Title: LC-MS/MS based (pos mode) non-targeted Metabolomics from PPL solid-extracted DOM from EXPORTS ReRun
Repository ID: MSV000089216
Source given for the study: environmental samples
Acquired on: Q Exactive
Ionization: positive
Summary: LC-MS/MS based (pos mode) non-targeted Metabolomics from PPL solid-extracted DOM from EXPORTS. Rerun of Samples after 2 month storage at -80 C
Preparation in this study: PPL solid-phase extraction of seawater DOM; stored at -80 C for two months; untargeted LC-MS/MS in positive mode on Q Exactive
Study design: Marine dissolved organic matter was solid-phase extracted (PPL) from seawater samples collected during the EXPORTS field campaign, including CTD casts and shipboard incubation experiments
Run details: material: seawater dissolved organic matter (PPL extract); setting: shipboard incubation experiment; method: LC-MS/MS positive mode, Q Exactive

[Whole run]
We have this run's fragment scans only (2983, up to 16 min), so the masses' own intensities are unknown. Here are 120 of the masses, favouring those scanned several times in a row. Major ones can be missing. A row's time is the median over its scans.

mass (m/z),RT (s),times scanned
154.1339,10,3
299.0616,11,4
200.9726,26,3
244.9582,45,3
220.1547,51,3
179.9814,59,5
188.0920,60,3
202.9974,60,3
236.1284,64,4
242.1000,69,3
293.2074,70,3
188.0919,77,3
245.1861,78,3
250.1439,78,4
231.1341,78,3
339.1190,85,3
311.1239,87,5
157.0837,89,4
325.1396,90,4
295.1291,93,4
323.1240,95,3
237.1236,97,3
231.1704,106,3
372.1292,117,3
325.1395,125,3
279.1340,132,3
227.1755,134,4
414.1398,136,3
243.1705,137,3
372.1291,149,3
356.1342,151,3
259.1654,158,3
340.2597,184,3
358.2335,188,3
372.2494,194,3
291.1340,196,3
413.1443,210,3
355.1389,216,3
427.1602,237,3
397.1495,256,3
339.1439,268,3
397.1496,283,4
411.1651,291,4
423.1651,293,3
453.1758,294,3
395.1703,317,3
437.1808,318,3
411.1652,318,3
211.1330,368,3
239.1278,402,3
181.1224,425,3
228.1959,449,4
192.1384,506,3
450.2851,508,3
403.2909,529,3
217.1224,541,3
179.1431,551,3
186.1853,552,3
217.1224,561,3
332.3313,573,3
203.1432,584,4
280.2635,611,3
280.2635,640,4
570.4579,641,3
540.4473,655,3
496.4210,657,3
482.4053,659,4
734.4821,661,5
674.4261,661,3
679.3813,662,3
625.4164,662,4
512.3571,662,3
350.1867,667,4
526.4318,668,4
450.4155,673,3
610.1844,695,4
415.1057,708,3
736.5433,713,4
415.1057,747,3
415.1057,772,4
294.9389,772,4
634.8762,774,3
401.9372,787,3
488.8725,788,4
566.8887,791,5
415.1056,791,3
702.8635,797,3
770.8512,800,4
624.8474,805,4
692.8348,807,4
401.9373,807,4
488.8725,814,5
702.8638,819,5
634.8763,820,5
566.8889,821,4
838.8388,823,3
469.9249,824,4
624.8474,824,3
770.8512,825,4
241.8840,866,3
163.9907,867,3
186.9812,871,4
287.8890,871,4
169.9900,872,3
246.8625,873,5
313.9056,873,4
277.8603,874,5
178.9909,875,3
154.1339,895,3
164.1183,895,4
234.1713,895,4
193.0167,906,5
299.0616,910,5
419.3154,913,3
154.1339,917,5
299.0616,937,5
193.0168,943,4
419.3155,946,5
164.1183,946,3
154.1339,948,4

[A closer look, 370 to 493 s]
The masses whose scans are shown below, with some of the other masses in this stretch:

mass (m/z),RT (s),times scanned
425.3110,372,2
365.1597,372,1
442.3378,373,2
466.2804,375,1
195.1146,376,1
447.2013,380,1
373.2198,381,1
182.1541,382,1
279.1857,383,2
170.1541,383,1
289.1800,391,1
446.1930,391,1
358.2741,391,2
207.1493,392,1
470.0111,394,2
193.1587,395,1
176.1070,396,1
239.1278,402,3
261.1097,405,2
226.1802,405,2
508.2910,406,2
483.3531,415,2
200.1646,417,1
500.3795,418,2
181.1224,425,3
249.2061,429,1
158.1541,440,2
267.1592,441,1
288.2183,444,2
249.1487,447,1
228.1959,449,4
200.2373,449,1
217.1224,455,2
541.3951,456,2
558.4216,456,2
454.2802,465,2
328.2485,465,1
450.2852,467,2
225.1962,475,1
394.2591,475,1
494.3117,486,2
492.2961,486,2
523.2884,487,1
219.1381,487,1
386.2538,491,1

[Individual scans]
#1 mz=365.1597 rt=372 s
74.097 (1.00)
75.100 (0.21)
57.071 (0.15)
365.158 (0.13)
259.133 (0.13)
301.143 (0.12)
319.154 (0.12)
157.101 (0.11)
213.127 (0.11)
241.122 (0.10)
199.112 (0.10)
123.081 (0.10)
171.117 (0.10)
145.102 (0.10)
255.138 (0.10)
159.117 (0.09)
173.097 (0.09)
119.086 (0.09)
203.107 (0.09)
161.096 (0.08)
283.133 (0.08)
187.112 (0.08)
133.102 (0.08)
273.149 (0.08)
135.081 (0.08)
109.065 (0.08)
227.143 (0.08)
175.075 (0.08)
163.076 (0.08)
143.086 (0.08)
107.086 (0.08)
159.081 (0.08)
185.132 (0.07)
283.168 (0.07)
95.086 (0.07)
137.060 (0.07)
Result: Ion C19H25O7+, likely [M+H]+ of C19H24O7; structure open.

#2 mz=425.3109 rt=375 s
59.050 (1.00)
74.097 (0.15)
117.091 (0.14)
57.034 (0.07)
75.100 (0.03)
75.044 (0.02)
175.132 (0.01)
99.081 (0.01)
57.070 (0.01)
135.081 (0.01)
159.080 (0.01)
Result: [M+H]+ of C21H44O8; a weak lead is CC(O)COCC(C)OCC(C)OCC(C)OCC(C)OCC(C)OCC(C)O or something close to it.
Peaks: 117.091 C6H13O2+ | 59.050 C3H7O+ | 57.034 C3H5O+

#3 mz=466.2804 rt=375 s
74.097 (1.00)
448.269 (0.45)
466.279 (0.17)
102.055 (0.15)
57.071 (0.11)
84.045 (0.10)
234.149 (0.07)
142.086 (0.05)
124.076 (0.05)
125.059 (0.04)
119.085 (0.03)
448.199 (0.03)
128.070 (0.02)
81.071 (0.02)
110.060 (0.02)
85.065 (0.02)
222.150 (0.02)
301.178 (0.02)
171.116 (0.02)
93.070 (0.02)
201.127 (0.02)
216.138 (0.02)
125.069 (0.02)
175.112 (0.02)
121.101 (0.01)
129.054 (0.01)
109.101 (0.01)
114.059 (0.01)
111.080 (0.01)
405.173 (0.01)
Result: Best ion formula, uncertain: C25H40NO7+.
Peaks: 466.279 precursor | 448.269 C25H38NO6+ (loss of H2O) | 234.149 C14H20NO2+ | 142.086 C7H12NO2+ | 124.076 C7H10NO+ | 102.055 C4H8NO2+ | 84.045 C4H6NO+ | 74.097 C4H12N+ | 57.071 C4H9+

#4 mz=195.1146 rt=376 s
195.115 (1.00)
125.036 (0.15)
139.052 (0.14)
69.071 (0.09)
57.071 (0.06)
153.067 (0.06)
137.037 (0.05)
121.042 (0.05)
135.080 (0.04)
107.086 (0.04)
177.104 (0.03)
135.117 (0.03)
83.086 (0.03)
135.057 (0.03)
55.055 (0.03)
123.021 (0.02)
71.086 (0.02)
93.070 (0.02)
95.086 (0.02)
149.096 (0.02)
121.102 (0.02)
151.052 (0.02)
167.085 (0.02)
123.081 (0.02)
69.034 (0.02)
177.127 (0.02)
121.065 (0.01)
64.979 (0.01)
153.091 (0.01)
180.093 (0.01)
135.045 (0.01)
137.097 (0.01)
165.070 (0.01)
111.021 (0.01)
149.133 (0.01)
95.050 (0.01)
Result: [M+H]+ of C8H19O3P; a weak lead is Octylphosphonic acid, CCCCCCCCP(=O)(O)O or something close to it.
Chance of each structure for C8H19O3P [M+H]+: Octylphosphonic acid, CCCCCCCCP(=O)(O)O 28% | other 72%
Peaks: 195.115 precursor | 153.067 C5H14O3P+ (loss of C3H6) | 151.052 C5H12O3P+ (loss of C3H8) | 139.052 C4H12O3P+ (loss of C4H8) | 137.037 C4H10O3P+ (loss of C4H10) | 125.036 C3H10O3P+ (loss of C5H10) | 123.021 C3H8O3P+ (loss of C5H12) | 111.021 C2H8O3P+ (loss of C6H12) | 107.086 C8H11+ | 95.086 C7H11+ | 93.070 C7H9+ | 83.086 C6H11+ | 71.086 C5H11+ | 69.071 C5H9+ | 57.071 C4H9+ | 55.055 C4H7+

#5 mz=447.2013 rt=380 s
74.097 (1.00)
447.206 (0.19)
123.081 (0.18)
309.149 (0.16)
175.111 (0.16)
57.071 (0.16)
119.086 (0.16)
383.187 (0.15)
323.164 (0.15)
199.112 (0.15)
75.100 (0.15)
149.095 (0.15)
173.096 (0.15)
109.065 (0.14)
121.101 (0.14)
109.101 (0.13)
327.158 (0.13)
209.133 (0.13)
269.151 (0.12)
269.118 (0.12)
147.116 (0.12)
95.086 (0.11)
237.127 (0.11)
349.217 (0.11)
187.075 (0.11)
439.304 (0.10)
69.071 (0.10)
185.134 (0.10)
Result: Best ion formula, uncertain: C24H31O8+. This scan alone may not settle the call.
Peaks: 447.206 precursor | 383.187 C23H27O5+ (loss of CH2O2 + H2O) | 309.149 C20H21O3+ | 269.118 C17H17O3+ | 237.127 C17H17O+ | 209.133 C16H17+ | 199.112 C14H15O+ | 187.075 C12H11O2+ | 173.096 C12H13O+ | 147.116 C11H15+ | 123.081 C8H11O+ | 121.101 C9H13+ | 119.086 C9H11+ | 109.101 C8H13+ | 109.065 C7H9O+ | 95.086 C7H11+ | 69.071 C5H9+ | 57.071 C4H9+

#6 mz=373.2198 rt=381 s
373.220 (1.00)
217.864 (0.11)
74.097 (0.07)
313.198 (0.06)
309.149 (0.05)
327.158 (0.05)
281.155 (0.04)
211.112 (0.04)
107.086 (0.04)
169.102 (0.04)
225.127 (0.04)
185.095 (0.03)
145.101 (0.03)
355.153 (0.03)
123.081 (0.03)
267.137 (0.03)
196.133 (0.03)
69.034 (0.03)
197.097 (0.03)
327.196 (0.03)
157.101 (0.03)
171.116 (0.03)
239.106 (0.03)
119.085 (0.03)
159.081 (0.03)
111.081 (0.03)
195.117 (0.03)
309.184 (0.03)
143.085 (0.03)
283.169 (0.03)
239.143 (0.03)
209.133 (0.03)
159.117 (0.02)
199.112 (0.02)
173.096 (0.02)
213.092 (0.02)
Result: Fragments with one fitting formula: 169.102 C13H13+, 159.117 C12H15+, 159.081 C11H11O+, 157.101 C12H13+, 145.101 C11H13+, 123.081 C8H11O+, 119.085 C9H11+, 111.081 C7H11O+, 107.086 C8H11+, 74.097 C4H12N+, 69.034 C4H5O+. No formula scored well. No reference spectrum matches.

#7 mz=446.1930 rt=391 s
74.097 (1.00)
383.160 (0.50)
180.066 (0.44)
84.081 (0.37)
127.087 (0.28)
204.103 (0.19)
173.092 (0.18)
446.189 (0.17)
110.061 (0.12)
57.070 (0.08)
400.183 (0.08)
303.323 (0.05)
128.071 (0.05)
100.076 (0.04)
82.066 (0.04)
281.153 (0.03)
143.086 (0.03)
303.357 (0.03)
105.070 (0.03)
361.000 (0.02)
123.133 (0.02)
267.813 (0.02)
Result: Fragments with one fitting formula: 173.092 C7H13N2O3+, 128.071 C6H10NO2+, 127.087 C6H11N2O+, 110.061 C6H8NO+, 84.081 C5H10N+, 74.097 C4H12N+. Commonly read as 84.081 (lysine or pipecolate immonium), though other structures fit. Candidate ion formulas, none certain: C22H28N3O7+ 0.16. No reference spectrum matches.

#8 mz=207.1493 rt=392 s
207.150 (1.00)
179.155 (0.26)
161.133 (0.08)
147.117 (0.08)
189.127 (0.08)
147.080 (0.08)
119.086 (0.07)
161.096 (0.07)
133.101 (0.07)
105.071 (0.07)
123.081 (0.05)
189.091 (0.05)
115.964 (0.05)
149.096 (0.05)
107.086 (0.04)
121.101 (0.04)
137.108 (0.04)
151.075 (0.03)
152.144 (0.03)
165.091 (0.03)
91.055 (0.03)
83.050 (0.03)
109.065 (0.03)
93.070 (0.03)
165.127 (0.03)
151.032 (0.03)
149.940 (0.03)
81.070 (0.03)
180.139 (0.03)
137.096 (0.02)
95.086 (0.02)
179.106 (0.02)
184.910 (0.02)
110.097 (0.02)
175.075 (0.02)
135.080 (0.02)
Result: Best ion formula, uncertain: C12H19N2O+. Possibly formed in the source.
Peaks: 207.150 precursor | 180.139 C11H18NO+ (loss of HCN) | 179.155 C11H19N2+ (loss of CO) | 165.127 C11H17O+ (loss of CH2N2) | 161.096 C11H13O+ (loss of CH6N2) | 152.144 C10H18N+ (loss of C2HNO) | 149.096 C10H13O+ (loss of C2H6N2) | 147.117 C11H15+ (loss of CH4N2O) | 147.080 C10H11O+ (loss of C2H8N2) | 137.108 C8H13N2+ (loss of C4H6O) | 137.096 C9H13O+ (loss of C3H6N2) | 135.080 C9H11O+ (loss of C3H8N2) | 133.101 C10H13+ (loss of C2H6N2O) | 123.081 C8H11O+ (loss of C4H8N2) | 121.101 C9H13+ (loss of C3H6N2O) | 119.086 C9H11+ (loss of C3H8N2O) | 110.097 C7H12N+ (loss of C5H7NO) | 109.065 C7H9O+ (loss of C5H10N2) | 107.086 C8H11+ | 105.071 C8H9+ | 95.086 C7H11+ | 93.070 C7H9+ | 91.055 C7H7+ | 83.050 C5H7O+ | 81.070 C6H9+

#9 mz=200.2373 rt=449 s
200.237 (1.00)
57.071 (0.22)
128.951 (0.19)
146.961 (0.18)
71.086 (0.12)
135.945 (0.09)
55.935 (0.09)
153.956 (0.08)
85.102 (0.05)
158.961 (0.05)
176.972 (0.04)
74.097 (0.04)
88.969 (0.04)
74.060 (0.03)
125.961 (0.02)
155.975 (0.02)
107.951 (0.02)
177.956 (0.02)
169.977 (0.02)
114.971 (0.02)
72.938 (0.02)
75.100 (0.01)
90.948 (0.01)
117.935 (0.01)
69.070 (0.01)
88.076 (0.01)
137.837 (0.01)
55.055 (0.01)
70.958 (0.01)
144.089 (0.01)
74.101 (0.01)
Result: The ion is C13H30N+.

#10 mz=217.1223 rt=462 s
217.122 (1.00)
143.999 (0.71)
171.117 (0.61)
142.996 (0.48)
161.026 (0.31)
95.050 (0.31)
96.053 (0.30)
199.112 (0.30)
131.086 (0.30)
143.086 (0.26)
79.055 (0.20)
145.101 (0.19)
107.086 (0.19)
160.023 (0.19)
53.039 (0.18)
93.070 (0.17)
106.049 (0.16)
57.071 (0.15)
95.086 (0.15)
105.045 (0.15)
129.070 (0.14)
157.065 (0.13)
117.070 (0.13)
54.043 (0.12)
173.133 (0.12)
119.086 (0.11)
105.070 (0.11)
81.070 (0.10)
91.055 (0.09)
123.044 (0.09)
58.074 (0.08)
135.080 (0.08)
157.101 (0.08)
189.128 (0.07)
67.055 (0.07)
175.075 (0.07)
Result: The ion is C14H17O2+.
Peaks: 217.122 precursor | 199.112 C14H15O+ (loss of H2O) | 189.128 C13H17O+ (loss of CO) | 175.075 C11H11O2+ (loss of C3H6) | 173.133 C13H17+ (loss of CO2) | 171.117 C13H15+ (loss of CH2O2) | 157.101 C12H13+ (loss of C2H4O2) | 157.065 C11H9O+ (loss of C3H8O) | 145.101 C11H13+ (loss of C3H4O2) | 143.086 C11H11+ (loss of C3H6O2) | 135.080 C9H11O+ (loss of C5H6O) | 131.086 C10H11+ (loss of C4H6O2) | 129.070 C10H9+ (loss of C4H8O2) | 123.044 C7H7O2+ (loss of C7H10) | 119.086 C9H11+ (loss of C5H6O2) | 117.070 C9H9+ | 107.086 C8H11+ | 105.070 C8H9+ | 95.086 C7H11+ | 95.050 C6H7O+ | 93.070 C7H9+ | 91.055 C7H7+ | 81.070 C6H9+ | 79.055 C6H7+ | 67.055 C5H7+ | 57.071 C4H9+ | 53.039 C4H5+

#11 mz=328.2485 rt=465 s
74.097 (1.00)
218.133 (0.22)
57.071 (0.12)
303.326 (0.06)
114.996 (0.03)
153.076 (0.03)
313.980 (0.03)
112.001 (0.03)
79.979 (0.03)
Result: The ion is C18H34NO4+. This scan alone may not settle the call.
Peaks: 74.097 C4H12N+ | 57.071 C4H9+

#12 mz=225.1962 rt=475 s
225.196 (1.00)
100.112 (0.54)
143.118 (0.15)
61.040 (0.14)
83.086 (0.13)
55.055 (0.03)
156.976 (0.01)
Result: [M+H]+ of C13H24N2O: Dicyclohexylurea, O=C(NC1CCCCC1)NC1CCCCC1.
Chance of each structure for C13H24N2O [M+H]+: Dicyclohexylurea, O=C(NC1CCCCC1)NC1CCCCC1 100% | other 0%
Peaks: 225.196 precursor | 143.118 C7H15N2O+ from *NC(=O)NC1CCCCC1 | 100.112 C6H14N+ from *NC1CCCCC1 | 83.086 C6H11+ from *C1CCCCC1 | 55.055 C4H7+

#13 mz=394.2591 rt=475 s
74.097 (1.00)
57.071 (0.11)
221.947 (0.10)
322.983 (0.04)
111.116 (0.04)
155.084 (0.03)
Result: The ion is C22H36NO5+.
Peaks: 74.097 C4H12N+ | 57.071 C4H9+

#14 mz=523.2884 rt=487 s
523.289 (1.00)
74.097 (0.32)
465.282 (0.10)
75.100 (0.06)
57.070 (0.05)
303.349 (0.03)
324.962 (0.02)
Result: Fragments with one fitting formula: 74.097 C4H12N+, 57.070 C4H9+. No formula scored well. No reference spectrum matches.

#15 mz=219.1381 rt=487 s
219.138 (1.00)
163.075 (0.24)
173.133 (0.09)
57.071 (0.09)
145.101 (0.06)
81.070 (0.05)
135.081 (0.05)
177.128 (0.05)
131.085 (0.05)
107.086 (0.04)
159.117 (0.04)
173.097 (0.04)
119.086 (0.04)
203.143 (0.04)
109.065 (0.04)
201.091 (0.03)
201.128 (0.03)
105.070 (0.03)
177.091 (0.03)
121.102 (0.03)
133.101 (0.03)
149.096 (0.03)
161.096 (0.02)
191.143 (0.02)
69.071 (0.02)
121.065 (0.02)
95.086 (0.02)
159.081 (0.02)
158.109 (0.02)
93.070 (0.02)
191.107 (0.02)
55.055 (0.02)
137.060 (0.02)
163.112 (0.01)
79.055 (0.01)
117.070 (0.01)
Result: The ion is C14H19O2+.
Peaks: 219.138 precursor | 201.128 C14H17O+ (loss of H2O) | 191.143 C13H19O+ (loss of CO) | 191.107 C12H15O2+ (loss of C2H4) | 177.128 C12H17O+ (loss of C2H2O) | 177.091 C11H13O2+ (loss of C3H6) | 173.133 C13H17+ (loss of CH2O2) | 173.097 C12H13O+ (loss of C2H6O) | 163.112 C11H15O+ (loss of C3H4O) | 163.075 C10H11O2+ (loss of C4H8) | 161.096 C11H13O+ (loss of C3H6O) | 159.117 C12H15+ (loss of C2H4O2) | 159.081 C11H11O+ (loss of C3H8O) | 149.096 C10H13O+ (loss of C4H6O) | 145.101 C11H13+ (loss of C3H6O2) | 137.060 C8H9O2+ (loss of C6H10) | 135.081 C9H11O+ (loss of C5H8O) | 133.101 C10H13+ (loss of C4H6O2) | 131.085 C10H11+ (loss of C4H8O2) | 121.102 C9H13+ (loss of C5H6O2) | 121.065 C8H9O+ (loss of C6H10O) | 119.086 C9H11+ | 117.070 C9H9+ | 109.065 C7H9O+ | 107.086 C8H11+ | 105.070 C8H9+ | 95.086 C7H11+ | 93.070 C7H9+ | 81.070 C6H9+ | 79.055 C6H7+ | 69.071 C5H9+ | 57.071 C4H9+ | 55.055 C4H7+

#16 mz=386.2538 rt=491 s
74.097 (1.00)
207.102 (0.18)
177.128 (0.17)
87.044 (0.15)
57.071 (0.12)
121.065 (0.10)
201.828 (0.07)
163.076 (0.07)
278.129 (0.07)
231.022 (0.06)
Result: Fragments with one fitting formula: 121.065 C8H9O+, 87.044 C4H7O2+. No formula scored well. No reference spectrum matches.

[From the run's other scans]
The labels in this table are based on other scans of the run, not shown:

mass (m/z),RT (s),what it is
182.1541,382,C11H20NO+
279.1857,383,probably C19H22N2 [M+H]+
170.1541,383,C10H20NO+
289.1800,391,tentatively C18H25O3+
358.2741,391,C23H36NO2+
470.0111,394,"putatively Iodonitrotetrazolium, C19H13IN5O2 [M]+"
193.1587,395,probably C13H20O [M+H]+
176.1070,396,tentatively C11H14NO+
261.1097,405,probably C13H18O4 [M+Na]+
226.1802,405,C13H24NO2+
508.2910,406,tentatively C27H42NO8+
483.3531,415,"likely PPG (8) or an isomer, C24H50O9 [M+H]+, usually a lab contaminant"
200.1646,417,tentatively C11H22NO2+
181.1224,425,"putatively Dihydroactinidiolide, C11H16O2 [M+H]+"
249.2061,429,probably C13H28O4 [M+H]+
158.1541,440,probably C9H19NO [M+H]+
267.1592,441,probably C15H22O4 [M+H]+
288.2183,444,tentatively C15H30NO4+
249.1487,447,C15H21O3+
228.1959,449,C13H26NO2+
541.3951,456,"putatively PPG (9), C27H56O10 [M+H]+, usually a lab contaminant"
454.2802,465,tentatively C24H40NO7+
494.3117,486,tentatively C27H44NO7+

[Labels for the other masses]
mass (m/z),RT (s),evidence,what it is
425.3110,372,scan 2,"tentatively CC(O)COCC(C)OCC(C)OCC(C)OCC(C)OCC(C)OCC(C)O or an isomer, C21H44O8 [M+H]+, usually a lab contaminant"
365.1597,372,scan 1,probably C19H24O7 [M+H]+
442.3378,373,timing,"probably [M+NH4]+ of the molecule that gives 425.3110 (tentatively CC(O)COCC(C)OCC(C)OCC(C)OCC(C)OCC(C)OCC(C)O or an isomer), usually a lab contaminant"
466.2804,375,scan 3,tentatively C25H40NO7+
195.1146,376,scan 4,"tentatively Octylphosphonic acid or an isomer, C8H19O3P [M+H]+, usually a lab contaminant"
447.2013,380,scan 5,tentatively C24H31O8+
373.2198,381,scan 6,unassigned
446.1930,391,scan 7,unassigned
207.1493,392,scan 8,tentatively C12H19N2O+
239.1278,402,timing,probably [M+H]+ of the molecule that gives 261.1097 (C13H18O4)
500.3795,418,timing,"probably [M+NH4]+ of the molecule that gives 483.3531 (likely PPG (8) or an isomer), usually a lab contaminant"
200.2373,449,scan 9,probably C13H30N+
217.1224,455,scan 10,C14H17O2+
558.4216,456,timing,"probably [M+NH4]+ of the molecule that gives 541.3951 (putatively PPG (9)), usually a lab contaminant"
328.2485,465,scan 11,probably C18H34NO4+
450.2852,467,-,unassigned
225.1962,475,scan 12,"Dicyclohexylurea, C13H24N2O [M+H]+, usually a lab contaminant"
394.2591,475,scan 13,C22H36NO5+
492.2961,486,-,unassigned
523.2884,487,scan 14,unassigned
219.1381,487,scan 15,C14H19O2+
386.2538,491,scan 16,unassigned

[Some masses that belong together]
- At 372 s, 2 masses probably come from one molecule, tentatively CC(O)COCC(C)OCC(C)OCC(C)OCC(C)OCC(C)OCC(C)O or an isomer (C21H44O8), usually a lab contaminant: 425.3110 [M+H]+ and 442.3378 [M+NH4]+.
- At 405 s, 2 masses probably come from one molecule, C13H18O4: 261.1097 [M+Na]+ and 239.1278 [M+H]+.
- At 415 s, 2 masses probably come from one molecule, likely PPG (8) or an isomer (C24H50O9), usually a lab contaminant: 483.3531 [M+H]+ and 500.3795 [M+NH4]+.
- At 456 s, 2 masses probably come from one molecule, putatively PPG (9) (C27H56O10), usually a lab contaminant: 541.3951 [M+H]+ and 558.4216 [M+NH4]+.